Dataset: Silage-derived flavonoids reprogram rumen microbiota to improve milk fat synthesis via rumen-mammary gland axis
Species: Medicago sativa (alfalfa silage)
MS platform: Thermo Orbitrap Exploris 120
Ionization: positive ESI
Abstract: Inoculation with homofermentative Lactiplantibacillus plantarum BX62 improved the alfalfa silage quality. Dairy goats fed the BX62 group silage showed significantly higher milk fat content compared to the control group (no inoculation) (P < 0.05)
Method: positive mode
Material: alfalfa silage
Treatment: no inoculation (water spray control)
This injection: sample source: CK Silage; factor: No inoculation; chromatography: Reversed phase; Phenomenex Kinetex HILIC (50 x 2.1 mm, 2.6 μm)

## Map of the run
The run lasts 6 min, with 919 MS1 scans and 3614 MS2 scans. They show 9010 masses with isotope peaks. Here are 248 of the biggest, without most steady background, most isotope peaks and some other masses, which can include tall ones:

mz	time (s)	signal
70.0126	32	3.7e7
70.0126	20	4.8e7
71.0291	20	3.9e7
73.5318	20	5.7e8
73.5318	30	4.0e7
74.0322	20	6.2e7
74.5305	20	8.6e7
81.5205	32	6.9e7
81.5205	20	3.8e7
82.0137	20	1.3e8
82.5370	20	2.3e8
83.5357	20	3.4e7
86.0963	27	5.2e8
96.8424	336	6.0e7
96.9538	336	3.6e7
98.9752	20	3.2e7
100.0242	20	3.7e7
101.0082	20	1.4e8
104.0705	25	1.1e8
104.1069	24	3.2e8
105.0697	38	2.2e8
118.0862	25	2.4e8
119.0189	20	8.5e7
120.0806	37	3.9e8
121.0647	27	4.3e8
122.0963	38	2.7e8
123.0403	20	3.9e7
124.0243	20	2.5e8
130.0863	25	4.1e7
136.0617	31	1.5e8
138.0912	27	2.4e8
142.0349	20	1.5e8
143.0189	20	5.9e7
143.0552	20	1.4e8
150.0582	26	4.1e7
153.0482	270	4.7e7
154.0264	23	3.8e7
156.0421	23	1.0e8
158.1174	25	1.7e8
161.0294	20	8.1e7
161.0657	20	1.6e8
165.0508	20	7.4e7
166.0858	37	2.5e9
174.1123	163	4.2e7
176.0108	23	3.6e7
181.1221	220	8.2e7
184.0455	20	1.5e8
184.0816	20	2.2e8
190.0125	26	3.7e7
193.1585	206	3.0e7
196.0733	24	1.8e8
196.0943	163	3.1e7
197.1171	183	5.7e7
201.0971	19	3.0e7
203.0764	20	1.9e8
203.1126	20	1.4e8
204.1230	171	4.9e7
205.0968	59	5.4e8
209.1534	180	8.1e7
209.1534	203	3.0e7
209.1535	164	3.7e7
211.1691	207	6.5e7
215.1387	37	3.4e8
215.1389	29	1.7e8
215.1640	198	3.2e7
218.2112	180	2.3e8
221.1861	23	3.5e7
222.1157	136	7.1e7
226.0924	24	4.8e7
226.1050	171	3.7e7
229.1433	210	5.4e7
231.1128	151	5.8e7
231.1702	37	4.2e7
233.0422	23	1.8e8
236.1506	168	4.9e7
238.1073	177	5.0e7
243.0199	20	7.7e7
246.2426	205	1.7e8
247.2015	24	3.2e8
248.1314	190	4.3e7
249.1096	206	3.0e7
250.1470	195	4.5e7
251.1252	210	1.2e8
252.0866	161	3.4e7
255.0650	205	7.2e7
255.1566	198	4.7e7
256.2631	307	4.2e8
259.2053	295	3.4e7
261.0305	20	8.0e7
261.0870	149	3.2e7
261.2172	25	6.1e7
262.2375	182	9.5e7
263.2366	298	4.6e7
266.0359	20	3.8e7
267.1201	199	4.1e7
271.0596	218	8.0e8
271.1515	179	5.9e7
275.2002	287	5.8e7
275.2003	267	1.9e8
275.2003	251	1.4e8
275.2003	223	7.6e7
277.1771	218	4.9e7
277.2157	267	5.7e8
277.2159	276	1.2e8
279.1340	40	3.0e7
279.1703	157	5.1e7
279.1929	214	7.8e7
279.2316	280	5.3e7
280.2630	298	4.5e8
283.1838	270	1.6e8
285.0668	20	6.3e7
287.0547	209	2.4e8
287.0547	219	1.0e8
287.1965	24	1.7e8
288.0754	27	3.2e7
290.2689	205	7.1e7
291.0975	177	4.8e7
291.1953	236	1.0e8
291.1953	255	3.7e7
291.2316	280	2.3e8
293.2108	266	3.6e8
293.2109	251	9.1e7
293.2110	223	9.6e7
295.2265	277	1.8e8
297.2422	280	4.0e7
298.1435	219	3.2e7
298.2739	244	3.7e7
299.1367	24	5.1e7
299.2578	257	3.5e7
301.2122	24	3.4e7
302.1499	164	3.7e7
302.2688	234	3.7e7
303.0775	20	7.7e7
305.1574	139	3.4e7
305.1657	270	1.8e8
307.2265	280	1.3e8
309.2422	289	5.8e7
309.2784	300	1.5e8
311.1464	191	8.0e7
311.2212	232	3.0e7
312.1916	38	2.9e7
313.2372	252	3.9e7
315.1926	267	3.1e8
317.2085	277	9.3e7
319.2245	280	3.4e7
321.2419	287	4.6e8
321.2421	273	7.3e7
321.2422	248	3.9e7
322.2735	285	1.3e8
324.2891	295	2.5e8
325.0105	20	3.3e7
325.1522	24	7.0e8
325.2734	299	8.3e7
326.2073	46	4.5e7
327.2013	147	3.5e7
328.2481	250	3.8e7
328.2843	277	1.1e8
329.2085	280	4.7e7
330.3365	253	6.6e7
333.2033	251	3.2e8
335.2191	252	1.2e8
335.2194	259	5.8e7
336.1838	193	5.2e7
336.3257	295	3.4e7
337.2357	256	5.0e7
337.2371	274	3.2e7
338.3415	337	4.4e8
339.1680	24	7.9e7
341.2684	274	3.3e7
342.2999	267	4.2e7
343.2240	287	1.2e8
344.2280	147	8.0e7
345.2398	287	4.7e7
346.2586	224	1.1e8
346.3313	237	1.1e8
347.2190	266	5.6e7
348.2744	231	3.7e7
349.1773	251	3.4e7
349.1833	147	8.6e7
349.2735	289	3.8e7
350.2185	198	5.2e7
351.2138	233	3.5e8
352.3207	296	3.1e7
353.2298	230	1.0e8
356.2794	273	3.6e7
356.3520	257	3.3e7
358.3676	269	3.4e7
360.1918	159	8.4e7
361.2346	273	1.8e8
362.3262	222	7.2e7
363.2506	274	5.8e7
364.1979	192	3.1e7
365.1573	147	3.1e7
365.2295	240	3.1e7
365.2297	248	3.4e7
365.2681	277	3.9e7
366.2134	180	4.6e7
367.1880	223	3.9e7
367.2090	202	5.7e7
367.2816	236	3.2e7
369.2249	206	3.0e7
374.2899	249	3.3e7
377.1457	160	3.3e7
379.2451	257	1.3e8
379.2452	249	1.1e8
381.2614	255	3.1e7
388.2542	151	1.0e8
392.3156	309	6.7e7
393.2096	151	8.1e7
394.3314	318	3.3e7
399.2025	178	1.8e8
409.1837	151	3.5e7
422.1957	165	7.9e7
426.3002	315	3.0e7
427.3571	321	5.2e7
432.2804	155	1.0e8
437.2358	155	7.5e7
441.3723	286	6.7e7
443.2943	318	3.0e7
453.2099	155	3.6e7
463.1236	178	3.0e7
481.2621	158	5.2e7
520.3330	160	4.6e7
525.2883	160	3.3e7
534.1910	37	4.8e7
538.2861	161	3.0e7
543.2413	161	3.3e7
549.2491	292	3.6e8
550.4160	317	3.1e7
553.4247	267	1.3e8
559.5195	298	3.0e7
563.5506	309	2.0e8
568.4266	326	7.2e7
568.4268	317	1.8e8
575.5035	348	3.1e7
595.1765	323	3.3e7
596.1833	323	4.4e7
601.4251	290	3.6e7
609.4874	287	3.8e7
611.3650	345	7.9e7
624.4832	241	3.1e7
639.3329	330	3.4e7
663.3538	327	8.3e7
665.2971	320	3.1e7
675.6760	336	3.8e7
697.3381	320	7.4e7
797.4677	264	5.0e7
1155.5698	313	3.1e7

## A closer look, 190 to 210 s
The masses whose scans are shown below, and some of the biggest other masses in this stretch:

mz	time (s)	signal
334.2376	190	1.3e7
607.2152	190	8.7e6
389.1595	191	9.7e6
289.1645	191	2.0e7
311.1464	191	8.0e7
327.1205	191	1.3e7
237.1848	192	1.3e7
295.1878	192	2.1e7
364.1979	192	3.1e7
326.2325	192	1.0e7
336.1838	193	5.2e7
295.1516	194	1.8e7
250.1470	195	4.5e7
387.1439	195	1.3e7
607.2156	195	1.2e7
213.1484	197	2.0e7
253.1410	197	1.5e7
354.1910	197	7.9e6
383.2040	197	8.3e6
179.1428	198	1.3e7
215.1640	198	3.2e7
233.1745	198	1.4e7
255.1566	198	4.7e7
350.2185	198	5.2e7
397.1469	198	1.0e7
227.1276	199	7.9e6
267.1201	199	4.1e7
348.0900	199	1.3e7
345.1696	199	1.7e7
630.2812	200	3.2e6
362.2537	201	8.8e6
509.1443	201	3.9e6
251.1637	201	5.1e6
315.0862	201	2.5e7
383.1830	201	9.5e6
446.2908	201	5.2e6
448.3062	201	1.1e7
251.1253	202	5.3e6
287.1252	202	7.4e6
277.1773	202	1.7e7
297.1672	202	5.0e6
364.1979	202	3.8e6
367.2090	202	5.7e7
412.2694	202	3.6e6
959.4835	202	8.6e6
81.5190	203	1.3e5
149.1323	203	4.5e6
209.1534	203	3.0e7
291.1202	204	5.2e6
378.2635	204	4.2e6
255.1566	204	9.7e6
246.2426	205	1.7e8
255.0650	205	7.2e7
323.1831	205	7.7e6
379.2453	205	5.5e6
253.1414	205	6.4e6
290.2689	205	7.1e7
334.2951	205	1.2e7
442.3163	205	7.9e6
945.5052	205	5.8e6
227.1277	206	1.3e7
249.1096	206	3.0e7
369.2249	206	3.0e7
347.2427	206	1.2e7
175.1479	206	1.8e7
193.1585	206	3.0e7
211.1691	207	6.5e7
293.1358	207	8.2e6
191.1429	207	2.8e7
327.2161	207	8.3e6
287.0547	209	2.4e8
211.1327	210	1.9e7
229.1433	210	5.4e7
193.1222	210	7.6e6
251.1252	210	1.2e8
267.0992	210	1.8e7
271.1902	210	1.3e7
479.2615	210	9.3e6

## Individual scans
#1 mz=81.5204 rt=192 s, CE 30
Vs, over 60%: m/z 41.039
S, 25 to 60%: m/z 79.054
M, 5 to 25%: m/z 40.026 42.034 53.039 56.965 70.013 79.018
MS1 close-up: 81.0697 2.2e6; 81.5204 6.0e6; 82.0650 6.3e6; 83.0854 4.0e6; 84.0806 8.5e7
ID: No annotation. The spectrum may be mixed.

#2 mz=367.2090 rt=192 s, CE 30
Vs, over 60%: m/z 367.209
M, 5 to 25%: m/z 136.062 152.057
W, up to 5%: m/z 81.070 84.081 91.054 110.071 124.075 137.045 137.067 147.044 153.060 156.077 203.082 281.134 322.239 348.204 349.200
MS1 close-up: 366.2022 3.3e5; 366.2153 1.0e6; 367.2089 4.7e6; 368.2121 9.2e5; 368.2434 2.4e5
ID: Tentative composition C18H32NaO6+. Another ion of the same compound would help confirm this.

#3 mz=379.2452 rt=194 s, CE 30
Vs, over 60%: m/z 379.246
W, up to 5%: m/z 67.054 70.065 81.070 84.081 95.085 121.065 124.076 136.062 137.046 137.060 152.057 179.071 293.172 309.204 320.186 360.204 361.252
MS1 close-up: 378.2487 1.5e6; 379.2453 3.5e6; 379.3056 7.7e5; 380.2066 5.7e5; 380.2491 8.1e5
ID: By mass alone: 137.060 C8H9O2+, 137.046 C5H5N4O+, 136.062 C5H6N5+, 124.076 C7H10NO+, 121.065 C8H9O+, 95.085 C7H11+, 84.081 C5H10N+, 81.070 C6H9+, 70.065 C4H8N+, 67.054 C5H7+. Possible markers: 136.062 (protonated adenine), 84.081 (lysine or pipecolate immonium), 70.065 (proline immonium).

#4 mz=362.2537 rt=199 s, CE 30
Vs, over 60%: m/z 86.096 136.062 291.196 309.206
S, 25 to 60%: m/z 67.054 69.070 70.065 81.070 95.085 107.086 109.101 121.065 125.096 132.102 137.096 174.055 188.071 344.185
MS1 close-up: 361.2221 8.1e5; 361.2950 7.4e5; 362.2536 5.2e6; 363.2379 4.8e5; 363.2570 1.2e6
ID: Elutes with scan 2, and the two masses fit one molecule, C18H32O6, as [M+Na]+ there and [M+NH4]+ here. That would make the ion C18H36NO6+.
Annotated peaks:
67.054 = C5H7+
69.070 = C5H9+
81.070 = C6H9+
95.085 = C7H11+
107.086 = C8H11+
109.101 = C8H13+
121.065 = C8H9O+
125.096 = C8H13O+
137.096 = C9H13O+
291.196 = C18H27O3+
309.206 = C18H29O4+ (2 H2O + NH3 lost)

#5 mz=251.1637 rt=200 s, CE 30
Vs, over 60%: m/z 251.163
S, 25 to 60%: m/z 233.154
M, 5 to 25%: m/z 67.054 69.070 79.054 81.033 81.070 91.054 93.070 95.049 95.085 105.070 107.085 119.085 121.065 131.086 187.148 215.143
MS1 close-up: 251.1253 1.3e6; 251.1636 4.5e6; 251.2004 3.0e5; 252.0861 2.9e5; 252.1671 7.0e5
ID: Mass differences fit H2O to 233.154, 2 H2O to 215.143, CH2O2 + H2O to 187.148. By mass alone: 131.086 C10H11+, 121.065 C8H9O+, 119.085 C9H11+, 107.085 C8H11+, 105.070 C8H9+, 95.085 C7H11+, 95.049 C6H7O+, 93.070 C7H9+, 91.054 C7H7+, 81.070 C6H9+, 81.033 C5H5O+, 79.054 C6H7+, 69.070 C5H9+, 67.054 C5H7+. Possible markers: 91.054 (benzyl or tropylium).

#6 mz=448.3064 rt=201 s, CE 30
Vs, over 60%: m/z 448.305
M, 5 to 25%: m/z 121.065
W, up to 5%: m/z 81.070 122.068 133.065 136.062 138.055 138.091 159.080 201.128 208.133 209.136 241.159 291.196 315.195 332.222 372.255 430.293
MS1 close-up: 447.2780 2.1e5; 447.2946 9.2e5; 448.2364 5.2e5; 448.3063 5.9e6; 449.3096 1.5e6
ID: By mass alone: 138.091 C8H12NO+, 138.055 C7H8NO2+, 136.062 C5H6N5+, 121.065 C8H9O+, 81.070 C6H9+. Possible markers: 136.062 (protonated adenine).

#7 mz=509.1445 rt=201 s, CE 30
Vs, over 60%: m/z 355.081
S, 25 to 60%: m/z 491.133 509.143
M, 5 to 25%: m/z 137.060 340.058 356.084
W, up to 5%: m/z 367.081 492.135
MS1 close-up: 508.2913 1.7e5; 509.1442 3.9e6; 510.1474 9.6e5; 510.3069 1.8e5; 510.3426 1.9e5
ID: Ion C27H25O10+, likely [M+H]+ of C27H24O10; structure open. Confidence 0.86.
Annotated peaks:
137.060 = C8H9O2+
355.081 = C19H15O7+
367.081 = C20H15O7+
491.133 = C27H23O9+ (H2O lost)
509.143 = precursor
Ranked candidates for C27H24O10 [M+H]+:
COc1cc(C2c3c(cc(OC)c(O)c3OC)-c3oc4cc(O)cc(O)c4c(=O)c3C2CO)ccc1O, p=0.15
something else, p=0.85

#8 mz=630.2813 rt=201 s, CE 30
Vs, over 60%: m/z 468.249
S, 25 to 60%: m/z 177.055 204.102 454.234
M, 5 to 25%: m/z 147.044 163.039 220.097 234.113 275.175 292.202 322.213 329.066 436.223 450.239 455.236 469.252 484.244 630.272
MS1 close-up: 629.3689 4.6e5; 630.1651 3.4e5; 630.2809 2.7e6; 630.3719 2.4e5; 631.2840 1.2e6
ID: [M+H]+ of C35H39N3O8; a weak lead is COc1cc(C=CC(=O)NCCCN(CCCCNC(=O)C=Cc2ccc(O)cc2)C(=O)C=Cc2ccc(O)c(O)c2)ccc1O or something close to it. Confidence 0.52. Likely class: Cinnamic acids and derivatives.
Annotated peaks:
147.044 = C9H7O2+
163.039 = C9H7O3+
177.055 = C10H9O3+
204.102 = C12H14NO2+
220.097 = C12H14NO3+
234.113 = C13H16NO3+
275.175 = C16H23N2O2+
292.202 = C16H26N3O2+
322.213 = C17H28N3O3+
329.066 = C17H13O7+
436.223 = C25H30N3O4+
450.239 = C26H32N3O4+
454.234 = C25H32N3O5+
468.249 = C26H34N3O5+
484.244 = C26H34N3O6+

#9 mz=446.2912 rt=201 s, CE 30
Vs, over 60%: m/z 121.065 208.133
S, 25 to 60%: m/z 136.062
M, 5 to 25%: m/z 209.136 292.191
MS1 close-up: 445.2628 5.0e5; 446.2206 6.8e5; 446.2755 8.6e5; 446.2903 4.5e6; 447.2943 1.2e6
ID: By mass alone: 136.062 C5H6N5+, 121.065 C8H9O+. Possible markers: 136.062 (protonated adenine).

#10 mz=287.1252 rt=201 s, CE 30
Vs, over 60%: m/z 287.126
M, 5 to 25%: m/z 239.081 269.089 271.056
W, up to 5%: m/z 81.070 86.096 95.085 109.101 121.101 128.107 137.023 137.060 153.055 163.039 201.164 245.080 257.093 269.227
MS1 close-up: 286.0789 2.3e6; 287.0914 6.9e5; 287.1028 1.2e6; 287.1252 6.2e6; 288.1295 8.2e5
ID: By mass alone: 153.055 C8H9O3+, 137.023 C7H5O3+, 128.107 C7H14NO+, 121.101 C9H13+, 109.101 C8H13+, 95.085 C7H11+, 86.096 C5H12N+, 81.070 C6H9+. Possible markers: 86.096 (leucine or isoleucine immonium).

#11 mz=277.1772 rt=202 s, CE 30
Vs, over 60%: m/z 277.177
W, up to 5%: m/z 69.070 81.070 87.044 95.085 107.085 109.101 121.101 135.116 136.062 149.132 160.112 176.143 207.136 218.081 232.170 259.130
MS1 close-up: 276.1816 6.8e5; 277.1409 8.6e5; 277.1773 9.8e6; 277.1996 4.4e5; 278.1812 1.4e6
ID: Tentative composition C15H26NaO3+. This scan alone may not settle the call.

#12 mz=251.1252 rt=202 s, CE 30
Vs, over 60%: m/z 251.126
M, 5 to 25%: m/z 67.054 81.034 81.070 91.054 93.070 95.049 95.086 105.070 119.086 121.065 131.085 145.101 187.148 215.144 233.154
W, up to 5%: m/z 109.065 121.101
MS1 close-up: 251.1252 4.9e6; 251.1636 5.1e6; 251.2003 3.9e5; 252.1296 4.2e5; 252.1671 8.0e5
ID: Ion C12H20NaO4+, likely [M+Na]+ of C12H20O4; structure open. Confidence 0.76. The spectrum may be mixed.
Annotated peaks:
67.054 = C5H7+
81.034 = C5H5O+
81.070 = C6H9+
91.054 = C7H7+
93.070 = C7H9+
95.049 = C6H7O+
95.086 = C7H11+
105.070 = C8H9+
109.065 = C7H9O+
119.086 = C9H11+
121.065 = C8H9O+
121.101 = C9H13+
131.085 = C10H11+
145.101 = C11H13+
251.126 = precursor

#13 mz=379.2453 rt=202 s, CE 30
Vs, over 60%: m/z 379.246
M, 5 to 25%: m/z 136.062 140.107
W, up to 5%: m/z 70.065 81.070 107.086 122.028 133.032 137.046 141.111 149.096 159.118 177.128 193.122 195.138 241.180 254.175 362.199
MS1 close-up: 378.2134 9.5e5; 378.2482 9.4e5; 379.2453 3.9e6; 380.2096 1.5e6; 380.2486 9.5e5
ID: By mass alone: 149.096 C10H13O+, 140.107 C8H14NO+, 137.046 C5H5N4O+, 136.062 C5H6N5+, 107.086 C8H11+, 81.070 C6H9+, 70.065 C4H8N+. Possible markers: 136.062 (protonated adenine).

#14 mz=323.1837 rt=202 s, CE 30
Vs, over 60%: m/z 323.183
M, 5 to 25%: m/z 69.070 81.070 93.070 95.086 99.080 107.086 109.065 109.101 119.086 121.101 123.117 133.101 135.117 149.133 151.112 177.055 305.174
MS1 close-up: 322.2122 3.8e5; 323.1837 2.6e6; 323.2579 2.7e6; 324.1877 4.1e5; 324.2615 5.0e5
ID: Ion C16H28NaO5+, likely [M+Na]+ of C16H28O5; structure open. Confidence 0.76. The spectrum may be mixed.
Annotated peaks:
69.070 = C5H9+
81.070 = C6H9+
93.070 = C7H9+
95.086 = C7H11+
99.080 = C6H11O+
107.086 = C8H11+
109.065 = C7H9O+
109.101 = C8H13+
119.086 = C9H11+
121.101 = C9H13+
123.117 = C9H15+
133.101 = C10H13+
135.117 = C10H15+
149.133 = C11H17+
151.112 = C10H15O+
323.183 = precursor

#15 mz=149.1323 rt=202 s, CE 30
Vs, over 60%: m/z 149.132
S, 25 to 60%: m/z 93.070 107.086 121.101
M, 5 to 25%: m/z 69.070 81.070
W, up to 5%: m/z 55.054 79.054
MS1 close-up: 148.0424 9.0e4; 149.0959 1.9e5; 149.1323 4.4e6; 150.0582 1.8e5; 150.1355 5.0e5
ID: Composition C11H17+; not identified further. Confidence 1.00.
Annotated peaks:
55.054 = C4H7+ (C7H10 lost)
69.070 = C5H9+ (C6H8 lost)
79.054 = C6H7+ (C5H10 lost)
81.070 = C6H9+ (C5H8 lost)
93.070 = C7H9+ (C4H8 lost)
107.086 = C8H11+ (C3H6 lost)
121.101 = C9H13+ (C2H4 lost)
149.132 = precursor

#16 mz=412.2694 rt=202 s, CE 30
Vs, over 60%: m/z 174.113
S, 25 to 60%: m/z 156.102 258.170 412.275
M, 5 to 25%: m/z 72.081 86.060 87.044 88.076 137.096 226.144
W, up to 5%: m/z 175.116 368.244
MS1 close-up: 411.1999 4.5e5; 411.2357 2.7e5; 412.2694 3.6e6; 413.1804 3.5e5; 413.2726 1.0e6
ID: Tentative formulas, best first: C22H38NO6+, score 0.76. Under C22H38NO6+: assigned ions: 368.244 C20H34NO5+, 258.170 C13H24NO4+, 226.144 C12H20NO3+, 174.113 C8H16NO3+, 156.102 C8H14NO2+, 137.096 C9H13O+, 87.044 C4H7O2+.

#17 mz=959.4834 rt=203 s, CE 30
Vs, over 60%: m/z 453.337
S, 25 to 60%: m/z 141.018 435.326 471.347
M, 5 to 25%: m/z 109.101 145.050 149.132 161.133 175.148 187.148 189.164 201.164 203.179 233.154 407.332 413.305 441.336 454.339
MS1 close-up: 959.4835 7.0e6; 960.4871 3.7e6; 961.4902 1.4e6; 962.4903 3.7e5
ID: [M+H]+ of C47H74O20; a weak lead is CC1(C)CCC2(C(=O)OC3OC(CO)C(O)C(O)C3O)CCC3(C)C(=CCC4C5(C)CC(O)C(OC6OC(C(=O)O)C(O)C(OC7OCC(O)C(O)C7O)C6O)C(C)(CO)C5CCC43C)C2C1 or something close to it. Confidence 0.52.
Annotated peaks:
109.101 = C8H13+
141.018 = C6H5O4+
145.050 = C6H9O4+
149.132 = C11H17+
161.133 = C12H17+
175.148 = C13H19+
187.148 = C14H19+
189.164 = C14H21+
201.164 = C15H21+
203.179 = C15H23+
233.154 = C15H21O2+
407.332 = C29H43O+
413.305 = C27H41O3+
435.326 = C30H43O2+
441.336 = C29H45O3+
453.337 = C30H45O3+
471.347 = C30H47O4+
Ranked candidates for C47H74O20 [M+H]+:
CC1(C)CCC2(C(=O)OC3OC(CO)C(O)C(O)C3O)CCC3(C)C(=CCC4C5(C)CC(O)C(OC6OC(C(=O)O)C(O)C(OC7OCC(O)C(O)C7O)C6O)C(C)(CO)C5CCC43C)C2C1, p=0.10
something else, p=0.90

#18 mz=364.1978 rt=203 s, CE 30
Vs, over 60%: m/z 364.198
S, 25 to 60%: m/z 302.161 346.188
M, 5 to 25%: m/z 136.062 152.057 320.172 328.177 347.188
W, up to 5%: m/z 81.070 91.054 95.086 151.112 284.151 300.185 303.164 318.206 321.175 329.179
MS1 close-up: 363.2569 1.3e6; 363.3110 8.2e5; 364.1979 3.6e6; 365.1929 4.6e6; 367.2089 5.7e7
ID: Ion C17H26N5O4+, likely [M+H]+ of C17H25N5O4; structure open. Confidence 0.83.
Annotated peaks:
81.070 = C6H9+
91.054 = C7H7+
95.086 = C7H11+
136.062 = C5H6N5+
151.112 = C10H15O+
152.057 = C5H6N5O+
284.151 = C15H18N5O+
302.161 = C15H20N5O2+ (C2H6O2 lost)
320.172 = C15H22N5O3+ (C2H4O lost)
328.177 = C17H22N5O2+ (2 H2O lost)
346.188 = C17H24N5O3+ (H2O lost)
364.198 = precursor
Ranked candidates for C17H25N5O4 [M+H]+:
O=C(O)CCCCCCCCCCC(=O)Nc1nc2[nH]cnc2c(=O)[nH]1 (in silico), p=0.18
something else, p=0.82

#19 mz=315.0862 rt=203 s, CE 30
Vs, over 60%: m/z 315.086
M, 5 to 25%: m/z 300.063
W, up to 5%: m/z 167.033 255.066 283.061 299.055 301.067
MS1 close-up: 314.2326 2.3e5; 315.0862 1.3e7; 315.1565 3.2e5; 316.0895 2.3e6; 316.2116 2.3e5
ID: Ion C17H15O6+, likely [M+H]+ of C17H14O6; structure open. Confidence 0.98. Likely class: Isoflavonoids.
Annotated peaks:
167.033 = C8H7O4+
255.066 = C15H11O4+ (C2H4O2 lost)
283.061 = C16H11O5+ (CH4O lost)
299.055 = C16H11O6+ (CH4 lost)
300.063 = C16H12O6+•
315.086 = precursor
Ranked candidates for C17H14O6 [M+H]+:
7,3'-Di-O-methylorobol, COc1cc(O)c2c(=O)c(-c3ccc(O)c(OC)c3)coc2c1, p=0.21
Odoratin, COc1ccc(-c2coc3cc(O)c(OC)cc3c2=O)cc1O, p=0.08
something else, p=0.71

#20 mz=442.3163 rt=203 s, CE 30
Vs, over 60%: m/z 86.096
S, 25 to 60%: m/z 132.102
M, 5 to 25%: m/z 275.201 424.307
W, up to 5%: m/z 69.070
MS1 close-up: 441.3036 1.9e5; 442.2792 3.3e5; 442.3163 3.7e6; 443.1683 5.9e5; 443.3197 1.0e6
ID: Ion C24H44NO6+, likely [M+H]+ of C24H43NO6; structure open. Confidence 0.95. Likely class: Carboxylic acids and derivatives.
Annotated peaks:
69.070 = C5H9+
86.096 = C5H12N+
132.102 = C6H14NO2+
424.307 = C24H42NO5+ (H2O lost)

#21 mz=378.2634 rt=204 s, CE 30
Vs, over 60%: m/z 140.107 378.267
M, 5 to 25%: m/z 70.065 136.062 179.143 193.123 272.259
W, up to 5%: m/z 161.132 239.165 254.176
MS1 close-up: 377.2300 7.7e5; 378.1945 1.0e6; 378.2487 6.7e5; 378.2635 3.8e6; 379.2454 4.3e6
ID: Tentative formulas, best first: C22H36NO4+, score 0.83. Under C22H36NO4+: assigned product ions: 254.176 C14H24NO3+, 239.165 C14H23O3+, 193.123 C12H17O2+, 179.143 C12H19O+, 161.132 C12H17+, 140.107 C8H14NO+, 70.065 C4H8N+.

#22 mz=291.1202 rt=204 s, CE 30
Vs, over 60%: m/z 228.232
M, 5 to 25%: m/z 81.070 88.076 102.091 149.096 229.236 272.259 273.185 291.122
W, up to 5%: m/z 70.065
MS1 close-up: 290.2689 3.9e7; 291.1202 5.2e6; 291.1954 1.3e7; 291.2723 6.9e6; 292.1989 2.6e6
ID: Tentative composition C14H20NaO5+. This scan alone may not settle the call. The spectrum may be mixed.

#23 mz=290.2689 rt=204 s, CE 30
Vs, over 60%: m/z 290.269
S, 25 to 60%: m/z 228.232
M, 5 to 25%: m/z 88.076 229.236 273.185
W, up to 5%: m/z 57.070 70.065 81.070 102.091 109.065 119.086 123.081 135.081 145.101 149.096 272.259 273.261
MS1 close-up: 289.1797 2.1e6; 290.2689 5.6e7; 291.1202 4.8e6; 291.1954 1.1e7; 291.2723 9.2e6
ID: [M+H]+ of C16H35NO3; a weak lead is 2-[decyl-[2-(2-hydroxyethoxy)ethyl]amino]ethanol, CCCCCCCCCCN(CCO)CCOCCO or something close to it. Confidence 0.69.
Annotated peaks:
57.070 = C4H9+
70.065 = C4H8N+
81.070 = C6H9+
88.076 = C4H10NO+
102.091 = C5H12NO+
109.065 = C7H9O+
119.086 = C9H11+
123.081 = C8H11O+
228.232 = C14H30NO+ (C2H6O2 lost)
272.259 = C16H34NO2+ (H2O lost)
290.269 = precursor

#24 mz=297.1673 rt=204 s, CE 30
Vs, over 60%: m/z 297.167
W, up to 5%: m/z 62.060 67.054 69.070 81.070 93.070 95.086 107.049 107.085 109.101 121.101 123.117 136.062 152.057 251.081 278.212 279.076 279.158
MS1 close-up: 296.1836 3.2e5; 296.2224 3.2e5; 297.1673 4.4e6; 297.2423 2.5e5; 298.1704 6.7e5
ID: Mass differences fit H2O to 279.158. By mass alone: 136.062 C5H6N5+, 123.117 C9H15+, 121.101 C9H13+, 109.101 C8H13+, 107.085 C8H11+, 95.086 C7H11+, 93.070 C7H9+, 81.070 C6H9+, 69.070 C5H9+, 67.054 C5H7+, 62.060 C2H8NO+. Possible markers: 136.062 (protonated adenine).

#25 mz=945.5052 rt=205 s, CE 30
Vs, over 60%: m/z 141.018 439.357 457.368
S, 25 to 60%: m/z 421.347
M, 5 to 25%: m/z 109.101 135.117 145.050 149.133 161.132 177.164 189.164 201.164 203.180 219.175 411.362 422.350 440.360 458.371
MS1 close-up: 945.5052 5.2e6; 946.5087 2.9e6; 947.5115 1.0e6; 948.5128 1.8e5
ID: Ion C47H77O19+, likely [M+H]+ of C47H76O19; structure open. Confidence 0.97.
Annotated peaks:
109.101 = C8H13+
135.117 = C10H15+
141.018 = C6H5O4+
145.050 = C6H9O4+
149.133 = C11H17+
161.132 = C12H17+
177.164 = C13H21+
189.164 = C14H21+
201.164 = C15H21+
203.180 = C15H23+
219.175 = C15H23O+
411.362 = C29H47O+
421.347 = C30H45O+
439.357 = C30H47O2+
457.368 = C30H49O3+
Ranked candidates for C47H76O19 [M+H]+:
Kudzusaponin SA2, CC1(C)CC2C3=CCC4C5(C)CCC(OC6OC(C(=O)O)C(O)C(O)C6OC6OC(CO)C(O)C(O)C6O)C(C)(CO)C5CCC4(C)C3(C)CCC2(C)C(OC2OCC(O)C(O)C2O)C1O, p=0.25
CC1(C)CC2C3=CCC4C5(C)CCC(OC6OC(C(=O)O)C(O)C(O)C6O)C(C)(CO)C5CCC4(C)C3(C)CCC2(C)C(OC2OCC(O)C(OC3OC(CO)C(O)C(O)C3O)C2O)C1O, p=0.04
something else, p=0.71

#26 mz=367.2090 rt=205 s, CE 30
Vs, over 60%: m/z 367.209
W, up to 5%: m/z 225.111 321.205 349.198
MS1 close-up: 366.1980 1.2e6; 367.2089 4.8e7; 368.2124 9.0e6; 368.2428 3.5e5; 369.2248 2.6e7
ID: Composition C18H32NaO6+; not identified further. Confidence 0.99.
Annotated peaks:
349.198 = C18H30NaO5+ (H2O lost)
367.209 = precursor
Ranked candidates for C18H32O6 [M+Na]+:
10,11-dihydroxy-9,12-dioxooctadecanoic acid, CCCCCCC(=O)C(O)C(O)C(=O)CCCCCCCC(=O)O, p=0.24
delta14-9-PhytoF, CCC(O)C=CC(O)C1CC(O)C(CCCCCCCC(=O)O)O1, p=0.05
something else, p=0.71

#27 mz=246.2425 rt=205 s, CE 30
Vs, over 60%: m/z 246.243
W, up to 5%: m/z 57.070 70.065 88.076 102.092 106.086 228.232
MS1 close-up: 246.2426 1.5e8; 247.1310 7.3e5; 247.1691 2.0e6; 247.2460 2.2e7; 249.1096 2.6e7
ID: Composition C14H32NO2+; not identified further. Confidence 1.00.
Annotated peaks:
57.070 = C4H9+
228.232 = C14H30NO+ (H2O lost)
246.243 = precursor

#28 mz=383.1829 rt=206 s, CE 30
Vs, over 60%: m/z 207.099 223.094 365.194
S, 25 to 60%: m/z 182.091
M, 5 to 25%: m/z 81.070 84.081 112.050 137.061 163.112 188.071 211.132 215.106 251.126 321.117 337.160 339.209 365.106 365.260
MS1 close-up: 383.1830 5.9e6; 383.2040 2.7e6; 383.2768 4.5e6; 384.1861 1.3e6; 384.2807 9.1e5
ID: This mass peaks at the same time as that of scan 2, and the two masses fit one molecule, C18H32O6, as [M+Na]+ there and [M+K]+ here. Going by this scan only: By mass alone: 163.112 C11H15O+, 84.081 C5H10N+, 81.070 C6H9+. Possible markers: 84.081 (lysine or pipecolate immonium). The spectrum may be mixed.

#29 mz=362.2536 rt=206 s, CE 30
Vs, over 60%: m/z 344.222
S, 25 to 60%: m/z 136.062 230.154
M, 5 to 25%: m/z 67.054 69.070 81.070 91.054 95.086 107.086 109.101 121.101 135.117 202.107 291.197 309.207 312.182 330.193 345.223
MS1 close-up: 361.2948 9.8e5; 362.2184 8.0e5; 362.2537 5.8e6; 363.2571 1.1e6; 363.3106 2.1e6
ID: This mass peaks at the same time as that of scan 2, and together they fit one molecule, C18H32O6, as [M+Na]+ there and [M+NH4]+ here. So this ion is probably C18H36NO6+.

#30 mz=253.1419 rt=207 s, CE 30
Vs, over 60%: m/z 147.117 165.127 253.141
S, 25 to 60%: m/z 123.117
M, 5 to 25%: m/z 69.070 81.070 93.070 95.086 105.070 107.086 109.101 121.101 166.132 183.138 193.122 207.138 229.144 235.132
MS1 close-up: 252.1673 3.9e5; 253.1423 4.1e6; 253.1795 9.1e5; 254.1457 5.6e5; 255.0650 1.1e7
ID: Tentative composition C12H22NaO4+. This scan alone may not settle the call. Confidence 0.76.
Annotated peaks:
69.070 = C5H9+
81.070 = C6H9+
93.070 = C7H9+
95.086 = C7H11+
105.070 = C8H9+
107.086 = C8H11+
109.101 = C8H13+
121.101 = C9H13+
123.117 = C9H15+
147.117 = C11H15+
165.127 = C11H17O+
183.138 = C11H19O2+ (CH3NaO2 lost)
193.122 = C12H17O2+
229.144 = C12H21O4+ (HNa lost)
253.141 = precursor
Ranked candidates for C12H22O4 [M+Na]+:
Dodecanedioic acid, O=C(O)CCCCCCCCCCC(=O)O, p=0.16
something else, p=0.84

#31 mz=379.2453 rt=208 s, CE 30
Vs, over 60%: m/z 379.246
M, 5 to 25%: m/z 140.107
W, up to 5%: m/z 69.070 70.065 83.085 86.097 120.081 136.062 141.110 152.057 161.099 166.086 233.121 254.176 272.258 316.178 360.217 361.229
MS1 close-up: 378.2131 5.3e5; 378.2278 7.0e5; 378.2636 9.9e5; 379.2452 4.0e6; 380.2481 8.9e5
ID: By mass alone: 166.086 C9H12NO2+, 140.107 C8H14NO+, 136.062 C5H6N5+, 120.081 C8H10N+, 86.097 C5H12N+, 83.085 C6H11+, 70.065 C4H8N+, 69.070 C5H9+. Possible markers: 136.062 (protonated adenine), 120.081 (phenylalanine immonium), 86.097 (leucine or isoleucine immonium).

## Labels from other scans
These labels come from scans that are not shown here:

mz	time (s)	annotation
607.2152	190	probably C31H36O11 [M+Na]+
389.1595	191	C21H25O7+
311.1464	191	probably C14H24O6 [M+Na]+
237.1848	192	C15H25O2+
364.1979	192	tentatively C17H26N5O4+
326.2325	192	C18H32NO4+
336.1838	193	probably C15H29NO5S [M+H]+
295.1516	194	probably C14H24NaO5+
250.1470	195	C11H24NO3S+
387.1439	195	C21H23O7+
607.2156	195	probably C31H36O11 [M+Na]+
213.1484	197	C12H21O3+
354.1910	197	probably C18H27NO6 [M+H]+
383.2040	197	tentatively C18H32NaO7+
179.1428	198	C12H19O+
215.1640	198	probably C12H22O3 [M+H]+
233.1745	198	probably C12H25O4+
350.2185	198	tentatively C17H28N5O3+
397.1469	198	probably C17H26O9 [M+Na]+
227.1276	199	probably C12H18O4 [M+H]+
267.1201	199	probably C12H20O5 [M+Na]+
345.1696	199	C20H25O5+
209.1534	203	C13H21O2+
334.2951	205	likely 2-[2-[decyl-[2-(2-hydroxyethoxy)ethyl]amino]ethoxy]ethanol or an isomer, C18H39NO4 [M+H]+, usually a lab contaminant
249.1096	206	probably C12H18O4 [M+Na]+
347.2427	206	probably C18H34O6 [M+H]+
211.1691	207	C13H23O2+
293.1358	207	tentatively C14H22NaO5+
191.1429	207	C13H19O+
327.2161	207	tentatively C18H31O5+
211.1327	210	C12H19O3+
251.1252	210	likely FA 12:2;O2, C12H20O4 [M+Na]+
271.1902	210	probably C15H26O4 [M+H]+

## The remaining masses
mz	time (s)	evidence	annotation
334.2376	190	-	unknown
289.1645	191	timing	probably [M+H]+ of the molecule that gives 311.1464 (C14H24O6)
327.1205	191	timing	probably [M+K]+ of the molecule that gives 311.1464 (C14H24O6)
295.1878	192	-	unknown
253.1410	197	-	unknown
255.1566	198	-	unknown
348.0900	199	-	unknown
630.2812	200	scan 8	tentatively COc1cc(C=CC(=O)NCCCN(CCCCNC(=O)C=Cc2ccc(O)cc2)C(=O)C=Cc2ccc(O)c(O)c2)ccc1O or an isomer, C35H39N3O8 [M+H]+
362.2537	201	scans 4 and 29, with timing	probably [M+NH4]+ of the molecule that gives 367.2090 (tentatively C18H32O6)
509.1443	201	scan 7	probably C27H24O10 [M+H]+
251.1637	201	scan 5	unknown
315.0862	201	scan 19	probably C17H14O6 [M+H]+
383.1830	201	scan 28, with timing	probably [M+K]+ of the molecule that gives 367.2090 (tentatively C18H32O6)
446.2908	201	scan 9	unknown
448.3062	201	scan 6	unknown
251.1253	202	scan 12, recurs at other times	probably C12H20O4 [M+Na]+ (the spectrum may be mixed) (perhaps background, or a peak's tail)
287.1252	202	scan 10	unknown
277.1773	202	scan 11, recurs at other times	tentatively C15H26NaO3+ (perhaps background, or a peak's tail)
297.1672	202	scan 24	unknown
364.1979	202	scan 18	probably C17H25N5O4 [M+H]+
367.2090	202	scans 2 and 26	tentatively C18H32NaO6+, which with 362.2537 and 383.1830 fits [M+Na]+ of C18H32O6
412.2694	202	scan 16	unknown
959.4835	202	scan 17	tentatively CC1(C)CCC2(C(=O)OC3OC(CO)C(O)C(O)C3O)CCC3(C)C(=CCC4C5(C)CC(O)C(OC6OC(C(=O)O)C(O)C(OC7OCC(O)C(O)C7O)C6O)C(C)(CO)C5CCC43C)C2C1 or an isomer, C47H74O20 [M+H]+
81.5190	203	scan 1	unknown
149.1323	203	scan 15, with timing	C11H17+, probably an in-source fragment of the molecule that gives 959.4835 (C47H74O20)
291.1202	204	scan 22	tentatively C14H20NaO5+ (the spectrum may be mixed)
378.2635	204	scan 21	unknown
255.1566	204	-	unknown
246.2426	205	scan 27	C14H32NO2+
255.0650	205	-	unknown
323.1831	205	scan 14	probably C16H28O5 [M+Na]+ (the spectrum may be mixed)
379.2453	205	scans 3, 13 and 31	unknown
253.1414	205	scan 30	tentatively C12H22NaO4+
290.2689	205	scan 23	tentatively 2-[decyl-[2-(2-hydroxyethoxy)ethyl]amino]ethanol or an isomer, C16H35NO3 [M+H]+, usually a lab contaminant
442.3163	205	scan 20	probably C24H43NO6 [M+H]+
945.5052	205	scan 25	probably C47H76O19 [M+H]+
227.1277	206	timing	probably [M+H]+ of the molecule that gives 249.1096 (C12H18O4)
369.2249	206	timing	probably [M+Na]+ of the molecule that gives 347.2427 (C18H34O6)
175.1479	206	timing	probably [M+H-2H2O]+ of the molecule that gives 211.1691 (C13H22O2)
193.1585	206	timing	probably [M+H-H2O]+ of the molecule that gives 211.1691 (C13H22O2)
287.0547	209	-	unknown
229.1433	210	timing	probably [M+H]+ of the molecule that gives 251.1252 (likely FA 12:2;O2)
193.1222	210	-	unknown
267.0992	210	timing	probably [M+K]+ of the molecule that gives 251.1252 (likely FA 12:2;O2)
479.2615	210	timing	probably [2M+Na]+ of the molecule that gives 251.1252 (likely FA 12:2;O2)

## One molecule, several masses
- At 191 s, 3 masses probably come from one molecule, C14H24O6: 311.1464 [M+Na]+, 289.1645 [M+H]+ and 327.1205 [M+K]+.
- At 202 s, 2 masses probably come from one molecule, tentatively CC1(C)CCC2(C(=O)OC3OC(CO)C(O)C(O)C3O)CCC3(C)C(=CCC4C5(C)CC(O)C(OC6OC(C(=O)O)C(O)C(OC7OCC(O)C(O)C7O)C6O)C(C)(CO)C5CCC43C)C2C1 or an isomer (C47H74O20): 959.4835 [M+H]+ and 149.1323 fragment.
- At 202 s, 3 masses probably come from one molecule, C18H32O6: 367.2090 [M+Na]+, 362.2537 [M+NH4]+ and 383.1830 [M+K]+.
- At 206 s, 2 masses probably come from one molecule, C12H18O4: 249.1096 [M+Na]+ and 227.1277 [M+H]+.
- At 206 s, 2 masses probably come from one molecule, C18H34O6: 347.2427 [M+H]+ and 369.2249 [M+Na]+.
- At 207 s, 3 masses probably come from one molecule, C13H22O2: 211.1691 [M+H]+, 193.1585 [M+H-H2O]+ and 175.1479 [M+H-2H2O]+.
- At 210 s, 4 masses probably come from one molecule, likely FA 12:2;O2 (C12H20O4): 251.1252 [M+Na]+, 229.1433 [M+H]+, 267.0992 [M+K]+ and 479.2615 [2M+Na]+.